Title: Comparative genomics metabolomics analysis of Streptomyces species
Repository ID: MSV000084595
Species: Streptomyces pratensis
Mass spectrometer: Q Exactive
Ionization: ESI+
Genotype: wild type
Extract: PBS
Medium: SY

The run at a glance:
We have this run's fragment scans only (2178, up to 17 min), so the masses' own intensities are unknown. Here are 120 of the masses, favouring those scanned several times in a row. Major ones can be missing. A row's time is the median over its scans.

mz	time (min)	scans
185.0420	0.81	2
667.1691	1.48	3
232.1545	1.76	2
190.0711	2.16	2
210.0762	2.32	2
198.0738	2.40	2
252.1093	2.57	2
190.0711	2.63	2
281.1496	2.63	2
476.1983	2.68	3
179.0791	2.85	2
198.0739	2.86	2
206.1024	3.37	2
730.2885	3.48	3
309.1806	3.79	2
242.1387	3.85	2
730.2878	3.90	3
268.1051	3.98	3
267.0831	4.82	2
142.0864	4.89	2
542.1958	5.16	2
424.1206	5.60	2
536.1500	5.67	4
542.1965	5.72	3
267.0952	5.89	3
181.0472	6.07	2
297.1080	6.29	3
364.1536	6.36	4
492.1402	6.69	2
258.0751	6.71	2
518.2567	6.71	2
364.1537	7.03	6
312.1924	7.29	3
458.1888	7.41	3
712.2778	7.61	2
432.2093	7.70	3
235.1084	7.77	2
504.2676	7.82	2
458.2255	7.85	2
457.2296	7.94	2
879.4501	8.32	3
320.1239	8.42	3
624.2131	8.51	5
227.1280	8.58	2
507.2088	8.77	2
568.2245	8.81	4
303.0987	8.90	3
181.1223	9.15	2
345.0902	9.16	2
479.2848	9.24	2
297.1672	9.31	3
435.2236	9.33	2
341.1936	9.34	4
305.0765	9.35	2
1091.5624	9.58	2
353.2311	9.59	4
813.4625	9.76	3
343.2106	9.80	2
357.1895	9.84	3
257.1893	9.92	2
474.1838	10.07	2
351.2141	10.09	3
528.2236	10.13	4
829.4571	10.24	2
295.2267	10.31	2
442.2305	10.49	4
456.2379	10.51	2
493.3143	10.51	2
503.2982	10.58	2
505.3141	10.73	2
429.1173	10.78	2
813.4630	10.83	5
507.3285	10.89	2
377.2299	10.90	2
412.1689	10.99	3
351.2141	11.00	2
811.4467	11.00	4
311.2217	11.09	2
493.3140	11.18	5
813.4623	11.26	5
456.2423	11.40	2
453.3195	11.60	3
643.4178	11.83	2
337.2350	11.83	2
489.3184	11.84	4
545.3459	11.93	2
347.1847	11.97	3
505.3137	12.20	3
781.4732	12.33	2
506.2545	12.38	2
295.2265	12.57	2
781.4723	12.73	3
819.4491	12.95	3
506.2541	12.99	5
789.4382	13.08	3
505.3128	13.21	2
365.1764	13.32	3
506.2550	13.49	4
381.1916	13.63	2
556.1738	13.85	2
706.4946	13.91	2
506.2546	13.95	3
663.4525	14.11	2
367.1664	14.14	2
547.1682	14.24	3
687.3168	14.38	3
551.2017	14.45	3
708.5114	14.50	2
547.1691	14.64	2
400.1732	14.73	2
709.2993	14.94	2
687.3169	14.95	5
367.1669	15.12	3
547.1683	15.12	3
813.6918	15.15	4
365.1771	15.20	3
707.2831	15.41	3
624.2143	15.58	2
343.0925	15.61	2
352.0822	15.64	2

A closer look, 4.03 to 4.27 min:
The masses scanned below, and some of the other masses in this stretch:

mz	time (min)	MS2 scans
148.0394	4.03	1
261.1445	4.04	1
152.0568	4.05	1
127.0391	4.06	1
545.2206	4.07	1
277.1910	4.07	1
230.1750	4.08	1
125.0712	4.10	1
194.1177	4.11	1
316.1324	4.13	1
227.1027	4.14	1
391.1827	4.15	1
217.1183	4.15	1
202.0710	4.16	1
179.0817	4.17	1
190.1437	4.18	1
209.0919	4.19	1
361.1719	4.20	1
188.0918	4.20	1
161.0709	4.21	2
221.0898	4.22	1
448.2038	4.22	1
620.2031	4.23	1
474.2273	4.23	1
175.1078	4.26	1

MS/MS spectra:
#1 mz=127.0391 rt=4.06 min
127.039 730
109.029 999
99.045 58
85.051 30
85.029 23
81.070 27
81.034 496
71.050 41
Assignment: Ion formula C6H7O3+; adduct and structure open.
Annotated peaks:
71.050 C4H7O+ loss of C2O2
81.034 C5H5O+ loss of CH2O2
99.045 C5H7O2+ loss of CO
109.029 C6H5O2+ loss of H2O
127.039 precursor

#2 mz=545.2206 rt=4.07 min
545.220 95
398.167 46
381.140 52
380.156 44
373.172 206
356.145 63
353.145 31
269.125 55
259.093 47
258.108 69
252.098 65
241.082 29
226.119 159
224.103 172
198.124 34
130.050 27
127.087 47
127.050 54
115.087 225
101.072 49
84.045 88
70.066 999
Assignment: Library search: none. No confident formula. Low-mass fragments fit 127.050 C5H7N2O2+, 115.087 C5H11N2O+, 84.045 C4H6NO+.

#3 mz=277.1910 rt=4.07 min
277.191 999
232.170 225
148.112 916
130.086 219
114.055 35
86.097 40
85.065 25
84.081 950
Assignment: Ion formula C16H25N2O2+; adduct and structure open.
Annotated peaks:
84.081 C5H10N+
86.097 C5H12N+
130.086 C6H12NO2+
148.112 C10H14N+
232.170 C15H22NO+ loss of CH3NO
277.191 precursor

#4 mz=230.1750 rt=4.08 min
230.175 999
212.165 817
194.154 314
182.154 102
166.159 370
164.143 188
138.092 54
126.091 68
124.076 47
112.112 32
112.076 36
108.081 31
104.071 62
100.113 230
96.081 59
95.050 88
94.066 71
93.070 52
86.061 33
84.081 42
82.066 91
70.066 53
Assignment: Likely formula C12H23NO3 ([M+H]+, ion C12H24NO3+).
Annotated peaks:
70.066 C4H8N+
82.066 C5H8N+
84.081 C5H10N+
86.061 C4H8NO+
93.070 C7H9+
94.066 C6H8N+
95.050 C6H7O+
96.081 C6H10N+
100.113 C6H14N+
104.071 C4H10NO2+
112.076 C6H10NO+
124.076 C7H10NO+
126.091 C7H12NO+
164.143 C11H18N+
166.159 C11H20N+ loss of CH2O2 + H2O
182.154 C11H20NO+ loss of CH4O2
194.154 C12H20NO+ loss of 2 H2O
212.165 C12H22NO2+ loss of H2O
230.175 precursor

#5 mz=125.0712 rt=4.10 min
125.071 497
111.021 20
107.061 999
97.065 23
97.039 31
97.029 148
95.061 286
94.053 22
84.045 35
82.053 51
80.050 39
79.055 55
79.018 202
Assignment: Likely formula C6H8N2O ([M+H]+, ion C6H9N2O+).
Structure candidates for C6H8N2O [M+H]+, most likely first:
49% 2-pyrazin-2-ylethanol, OCCc1cnccn1
8% 3-(1H-imidazol-5-yl)prop-2-en-1-ol, OCC=Cc1cnc[nH]1
43% not listed
Annotated peaks:
79.018 C5H3O+ loss of CH6N2
95.061 C5H7N2+ loss of CH2O
107.061 C6H7N2+ loss of H2O
125.071 precursor

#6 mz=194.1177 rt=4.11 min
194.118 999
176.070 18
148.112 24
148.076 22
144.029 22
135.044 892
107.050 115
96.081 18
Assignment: Ion formula C11H16NO2+; adduct and structure open.
Annotated peaks:
107.050 C7H7O+ loss of C4H9NO
135.044 C8H7O2+ loss of C3H9N
194.118 precursor

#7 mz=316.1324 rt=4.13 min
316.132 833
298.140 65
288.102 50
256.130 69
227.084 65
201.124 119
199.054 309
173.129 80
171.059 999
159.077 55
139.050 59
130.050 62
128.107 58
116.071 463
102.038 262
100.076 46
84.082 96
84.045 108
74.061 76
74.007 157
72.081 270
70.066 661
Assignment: Ion formula probably C13H22N3O4S+.
Annotated peaks:
70.066 C4H8N+
72.081 C4H10N+
74.007 C2H4NS+
74.061 C3H8NO+
84.045 C4H6NO+
84.082 C5H10N+
100.076 C5H10NO+
102.038 C4H8NS+
116.071 C5H10NO2+
128.107 C7H14NO+
130.050 C5H8NO3+
139.050 C6H7N2O2+
159.077 C6H11N2O3+
171.059 C7H11N2OS+
173.129 C8H17N2O2+
199.054 C8H11N2O2S+
201.124 C9H17N2O3+
227.084 C10H15N2O2S+ loss of C3H7NO2
256.130 C11H18N3O4+ loss of C2H4S
288.102 C11H18N3O4S+ loss of C2H4
316.132 precursor

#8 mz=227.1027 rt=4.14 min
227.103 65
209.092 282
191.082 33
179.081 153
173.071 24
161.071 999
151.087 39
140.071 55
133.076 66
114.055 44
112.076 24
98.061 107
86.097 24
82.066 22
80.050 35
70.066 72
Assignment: Ion formula C10H15N2O4+; adduct and structure open.
Annotated peaks:
70.066 C4H8N+
98.061 C5H8NO+
114.055 C5H8NO2+
133.076 C8H9N2+ loss of C2H6O4
140.071 C7H10NO2+ loss of C3H5NO2
161.071 C9H9N2O+
179.081 C9H11N2O2+ loss of CH4O2
209.092 C10H13N2O3+ loss of H2O
227.103 precursor

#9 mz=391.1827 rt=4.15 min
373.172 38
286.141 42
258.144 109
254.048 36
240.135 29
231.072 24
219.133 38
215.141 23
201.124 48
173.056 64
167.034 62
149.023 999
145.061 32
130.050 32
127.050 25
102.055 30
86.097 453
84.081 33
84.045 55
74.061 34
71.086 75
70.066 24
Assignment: Likely formula C15H26N4O8 ([M+H]+, ion C15H27N4O8+).
Annotated peaks:
71.086 C5H11+
84.045 C4H6NO+
86.097 C5H12N+
149.023 C8H5O3+
167.034 C8H7O4+
173.056 C6H9N2O4+
201.124 C9H17N2O3+
258.144 C11H20N3O4+
286.141 C12H20N3O5+

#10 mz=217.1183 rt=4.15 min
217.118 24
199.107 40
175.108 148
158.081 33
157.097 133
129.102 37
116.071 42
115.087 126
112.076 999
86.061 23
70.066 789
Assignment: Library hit: 2,5-Bis(acetylamino)pentanoic acid; C9H16N2O4; [M+H]+; CC(=O)NCCCC(NC(C)=O)C(=O)O. Class: Organic acids and derivatives / Carboxylic acids and derivatives.
Annotated peaks:
70.066 C4H8N+
112.076 C6H10NO+
115.087 C5H11N2O+
116.071 C5H10NO2+
129.102 C6H13N2O+ loss of C3H4O3
157.097 C7H13N2O2+ loss of C2H4O2
158.081 C7H12NO3+ loss of C2H5NO
175.108 C7H15N2O3+ loss of C2H2O
199.107 C9H15N2O3+ loss of H2O
217.118 precursor

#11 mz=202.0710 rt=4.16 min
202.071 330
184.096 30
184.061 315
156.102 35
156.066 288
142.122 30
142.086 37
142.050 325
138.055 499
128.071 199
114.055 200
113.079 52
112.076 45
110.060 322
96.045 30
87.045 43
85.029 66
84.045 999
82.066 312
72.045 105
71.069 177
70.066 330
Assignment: Ion formula C8H12NO5+; adduct and structure open. Class: Carboxylic acids and derivatives.
Structure candidates for C8H13NO6 [M+H-H2O]+, most likely first:
18% 2-(1-carboxyethylamino)pentanedioic acid, CC(NC(CCC(=O)O)C(=O)O)C(=O)O
82% not listed
Annotated peaks:
70.066 C4H8N+
72.045 C3H6NO+
82.066 C5H8N+
84.045 C4H6NO+
85.029 C4H5O2+
87.045 C4H7O2+
110.060 C6H8NO+ loss of C2H4O4
112.076 C6H10NO+ loss of C2H2O4
114.055 C5H8NO2+ loss of C3H4O3
128.071 C6H10NO2+ loss of C2H2O3
138.055 C7H8NO2+ loss of CH2O2 + H2O
142.050 C6H8NO3+ loss of C2H4O2
156.066 C7H10NO3+ loss of CH2O2
184.061 C8H10NO4+ loss of H2O
202.071 precursor

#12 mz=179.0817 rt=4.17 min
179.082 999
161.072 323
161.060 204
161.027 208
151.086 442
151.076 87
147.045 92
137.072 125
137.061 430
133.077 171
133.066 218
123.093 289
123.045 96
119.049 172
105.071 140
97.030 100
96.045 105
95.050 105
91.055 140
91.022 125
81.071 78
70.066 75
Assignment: Ion formula C9H11N2O2+; adduct and structure open.
Annotated peaks:
70.066 C4H8N+
81.071 C6H9+ loss of C3H2N2O2
91.055 C7H7+ loss of C2H4N2O2
95.050 C6H7O+ loss of C3H4N2O
96.045 C5H6NO+ loss of C4H5NO
105.071 C8H9+ loss of CH2N2O2
119.049 C8H7O+ loss of CH4N2O
123.045 C7H7O2+ loss of C2H4N2
123.093 C7H11N2+ loss of C2O2
133.077 C8H9N2+ loss of CH2O2
137.061 C8H9O2+ loss of CH2N2
137.072 C7H9N2O+ loss of C2H2O
151.086 C8H11N2O+ loss of CO
161.072 C9H9N2O+ loss of H2O
179.082 precursor

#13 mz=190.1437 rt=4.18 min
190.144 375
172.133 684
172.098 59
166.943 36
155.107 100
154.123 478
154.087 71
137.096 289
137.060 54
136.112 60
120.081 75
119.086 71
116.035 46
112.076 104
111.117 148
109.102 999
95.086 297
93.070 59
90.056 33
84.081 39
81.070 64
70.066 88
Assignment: Likely formula C9H19NO3 ([M+H]+, ion C9H20NO3+).
Annotated peaks:
70.066 C4H8N+
81.070 C6H9+
93.070 C7H9+
95.086 C7H11+
109.102 C8H13+
111.117 C8H15+ loss of CH5NO3
112.076 C6H10NO+
119.086 C9H11+
120.081 C8H10N+
136.112 C9H14N+ loss of 3 H2O
137.096 C9H13O+ loss of 2 H2O + NH3
154.123 C9H16NO+ loss of 2 H2O
155.107 C9H15O2+ loss of H2O + NH3
172.133 C9H18NO2+ loss of H2O
190.144 precursor

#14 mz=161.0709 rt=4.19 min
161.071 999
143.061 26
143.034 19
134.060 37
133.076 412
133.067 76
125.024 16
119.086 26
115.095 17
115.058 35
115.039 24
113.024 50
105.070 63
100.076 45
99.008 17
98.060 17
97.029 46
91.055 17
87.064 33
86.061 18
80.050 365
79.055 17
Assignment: Likely formula C9H8N2O ([M+H]+, ion C9H9N2O+).
Annotated peaks:
79.055 C6H7+ loss of C3H2N2O
80.050 C5H6N+ loss of C4H3NO
91.055 C7H7+ loss of C2H2N2O
105.070 C8H9+ loss of CN2O
133.076 C8H9N2+ loss of CO
134.060 C8H8NO+ loss of HCN
143.061 C9H7N2+ loss of H2O
161.071 precursor

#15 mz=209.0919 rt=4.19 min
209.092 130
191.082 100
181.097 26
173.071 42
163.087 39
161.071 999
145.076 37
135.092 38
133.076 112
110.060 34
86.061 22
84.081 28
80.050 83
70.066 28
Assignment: Ion formula C10H13N2O3+; adduct and structure open.
Annotated peaks:
80.050 C5H6N+
133.076 C8H9N2+ loss of C2H4O3
161.071 C9H9N2O+ loss of CH4O2
173.071 C10H9N2O+ loss of 2 H2O
191.082 C10H11N2O2+ loss of H2O
209.092 precursor

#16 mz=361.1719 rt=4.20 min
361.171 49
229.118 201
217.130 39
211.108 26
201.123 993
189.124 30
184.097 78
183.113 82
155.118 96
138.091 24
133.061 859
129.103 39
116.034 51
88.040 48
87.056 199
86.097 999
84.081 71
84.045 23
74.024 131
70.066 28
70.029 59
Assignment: Likely formula C14H24N4O7 ([M+H]+, ion C14H25N4O7+). Class: Polypeptides.
Structure candidates for C14H24N4O7 [M+H]+, most likely first:
15% Asp-Leu-Asn, CC(C)CC(NC(=O)C(N)CC(=O)O)C(=O)NC(CC(N)=O)C(=O)O
85% not listed
Annotated peaks:
70.029 C3H4NO+
74.024 C2H4NO2+
84.081 C5H10N+
86.097 C5H12N+
87.056 C3H7N2O+
88.040 C3H6NO2+
116.034 C4H6NO3+
133.061 C4H9N2O3+
155.118 C8H15N2O+
183.113 C9H15N2O2+
184.097 C9H14NO3+
201.123 C9H17N2O3+
229.118 C10H17N2O4+
361.171 precursor

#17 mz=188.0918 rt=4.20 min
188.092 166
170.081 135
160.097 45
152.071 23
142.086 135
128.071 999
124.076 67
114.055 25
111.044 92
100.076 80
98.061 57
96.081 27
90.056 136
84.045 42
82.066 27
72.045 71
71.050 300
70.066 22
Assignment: Likely formula C8H13NO4 ([M+H]+, ion C8H14NO4+).
Annotated peaks:
71.050 C4H7O+
72.045 C3H6NO+
84.045 C4H6NO+
90.056 C3H8NO2+ loss of C5H6O2
98.061 C5H8NO+ loss of C3H6O3
100.076 C5H10NO+ loss of C3H4O3
111.044 C6H7O2+ loss of C2H7NO2
124.076 C7H10NO+ loss of CH2O2 + H2O
128.071 C6H10NO2+ loss of C2H4O2
142.086 C7H12NO2+ loss of CH2O2
160.097 C7H14NO3+ loss of CO
170.081 C8H12NO3+ loss of H2O
188.092 precursor

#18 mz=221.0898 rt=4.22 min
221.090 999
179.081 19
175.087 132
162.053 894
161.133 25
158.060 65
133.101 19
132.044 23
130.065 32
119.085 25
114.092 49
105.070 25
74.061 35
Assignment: Ion formula probably C9H14N2NaO3+.
Annotated peaks:
114.092 C6H12NO+
162.053 C7H9NNaO2+ loss of C2H5NO
221.090 precursor

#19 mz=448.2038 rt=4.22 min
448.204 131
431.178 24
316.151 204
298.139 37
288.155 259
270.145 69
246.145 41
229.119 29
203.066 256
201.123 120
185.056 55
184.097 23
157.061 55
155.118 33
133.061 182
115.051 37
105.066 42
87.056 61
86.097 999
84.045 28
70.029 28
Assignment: Likely formula C17H29N5O9 ([M+H]+, ion C17H30N5O9+).
Annotated peaks:
86.097 C5H12N+
87.056 C3H7N2O+
105.066 C3H9N2O2+
133.061 C4H9N2O3+
157.061 C6H9N2O3+
185.056 C7H9N2O4+
201.123 C9H17N2O3+
203.066 C7H11N2O5+
246.145 C10H20N3O4+
270.145 C12H20N3O4+
288.155 C12H22N3O5+
316.151 C13H22N3O6+
448.204 precursor

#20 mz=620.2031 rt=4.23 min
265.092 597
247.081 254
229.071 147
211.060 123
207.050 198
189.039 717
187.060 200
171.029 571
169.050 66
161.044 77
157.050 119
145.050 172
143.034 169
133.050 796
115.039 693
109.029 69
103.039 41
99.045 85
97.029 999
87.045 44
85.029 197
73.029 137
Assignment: [M+NH4]+ of C22H34O19; a weak lead is Ribocitrin, O=C(O)CCC(CC(=O)O)(OC1OC(CO)C(OC2OC(CO)C(O)C2OC2OC(CO)C(O)C2O)C1O)C(=O)O or something close to it. Class: Organooxygen compounds.
Structure candidates for C22H34O19 [M+NH4]+, most likely first:
26% Ribocitrin, O=C(O)CCC(CC(=O)O)(OC1OC(CO)C(OC2OC(CO)C(O)C2OC2OC(CO)C(O)C2O)C1O)C(=O)O
11% O=C(O)CCC(CC(=O)O)(OC1OC(CO)C(OC2OC(CO)C(O)C2O)C1OC1OC(CO)C(O)C1O)C(=O)O
63% not listed
Annotated peaks:
73.029 C3H5O2+
85.029 C4H5O2+
87.045 C4H7O2+
97.029 C5H5O2+
99.045 C5H7O2+
103.039 C4H7O3+
109.029 C6H5O2+
115.039 C5H7O3+
133.050 C5H9O4+
143.034 C6H7O4+
145.050 C6H9O4+
157.050 C7H9O4+
161.044 C6H9O5+
169.050 C8H9O4+
171.029 C7H7O5+
187.060 C8H11O5+
189.039 C7H9O6+
207.050 C7H11O7+
211.060 C10H11O5+
229.071 C10H13O6+
247.081 C10H15O7+
265.092 C10H17O8+

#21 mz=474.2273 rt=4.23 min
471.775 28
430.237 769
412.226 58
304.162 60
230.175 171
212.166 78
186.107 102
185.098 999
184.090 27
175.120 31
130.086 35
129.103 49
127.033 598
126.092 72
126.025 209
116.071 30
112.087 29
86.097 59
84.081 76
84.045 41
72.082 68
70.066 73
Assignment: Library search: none. Ranked ion formulas (unconfirmed): C21H36N3O7S+, score 0.27. Low-mass fragments fit 126.092 C7H12NO+, 86.097 C5H12N+, 84.081 C5H10N+, 70.066 C4H8N+.

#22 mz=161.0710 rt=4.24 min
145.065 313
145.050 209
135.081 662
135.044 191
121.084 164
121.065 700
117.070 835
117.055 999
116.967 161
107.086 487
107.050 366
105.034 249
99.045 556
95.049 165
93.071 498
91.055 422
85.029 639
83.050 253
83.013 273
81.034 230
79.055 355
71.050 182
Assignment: Ion formula probably C9H9N2O+. Much of the strong signal is not assigned to this ion.

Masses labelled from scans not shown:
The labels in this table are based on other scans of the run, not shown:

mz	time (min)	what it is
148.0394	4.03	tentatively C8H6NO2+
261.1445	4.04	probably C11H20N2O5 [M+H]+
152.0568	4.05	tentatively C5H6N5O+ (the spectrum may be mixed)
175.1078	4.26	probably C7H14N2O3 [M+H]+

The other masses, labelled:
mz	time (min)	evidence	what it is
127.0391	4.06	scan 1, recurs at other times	C6H7O3+ (perhaps background, or a peak's tail)
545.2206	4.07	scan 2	unassigned
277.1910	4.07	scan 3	C16H25N2O2+
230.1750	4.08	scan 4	probably C12H23NO3 [M+H]+
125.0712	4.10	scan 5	probably C6H8N2O [M+H]+
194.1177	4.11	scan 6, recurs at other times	C11H16NO2+ (perhaps background, or a peak's tail)
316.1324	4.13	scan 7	tentatively C13H22N3O4S+
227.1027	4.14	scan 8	C10H15N2O4+
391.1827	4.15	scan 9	probably C15H26N4O8 [M+H]+
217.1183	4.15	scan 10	putatively 2,5-Bis(acetylamino)pentanoic acid, C9H16N2O4 [M+H]+
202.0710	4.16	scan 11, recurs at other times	C8H12NO5+ (perhaps background, or a peak's tail)
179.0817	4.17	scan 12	C9H11N2O2+
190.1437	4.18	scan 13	probably C9H19NO3 [M+H]+
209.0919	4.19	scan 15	C10H13N2O3+
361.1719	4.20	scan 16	probably C14H24N4O7 [M+H]+
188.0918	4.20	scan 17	probably C8H13NO4 [M+H]+
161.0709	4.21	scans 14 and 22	probably C9H8N2O [M+H]+
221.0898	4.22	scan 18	tentatively C9H14N2NaO3+
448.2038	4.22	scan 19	probably C17H29N5O9 [M+H]+
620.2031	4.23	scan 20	tentatively Ribocitrin or an isomer, C22H34O19 [M+NH4]+
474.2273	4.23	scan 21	unassigned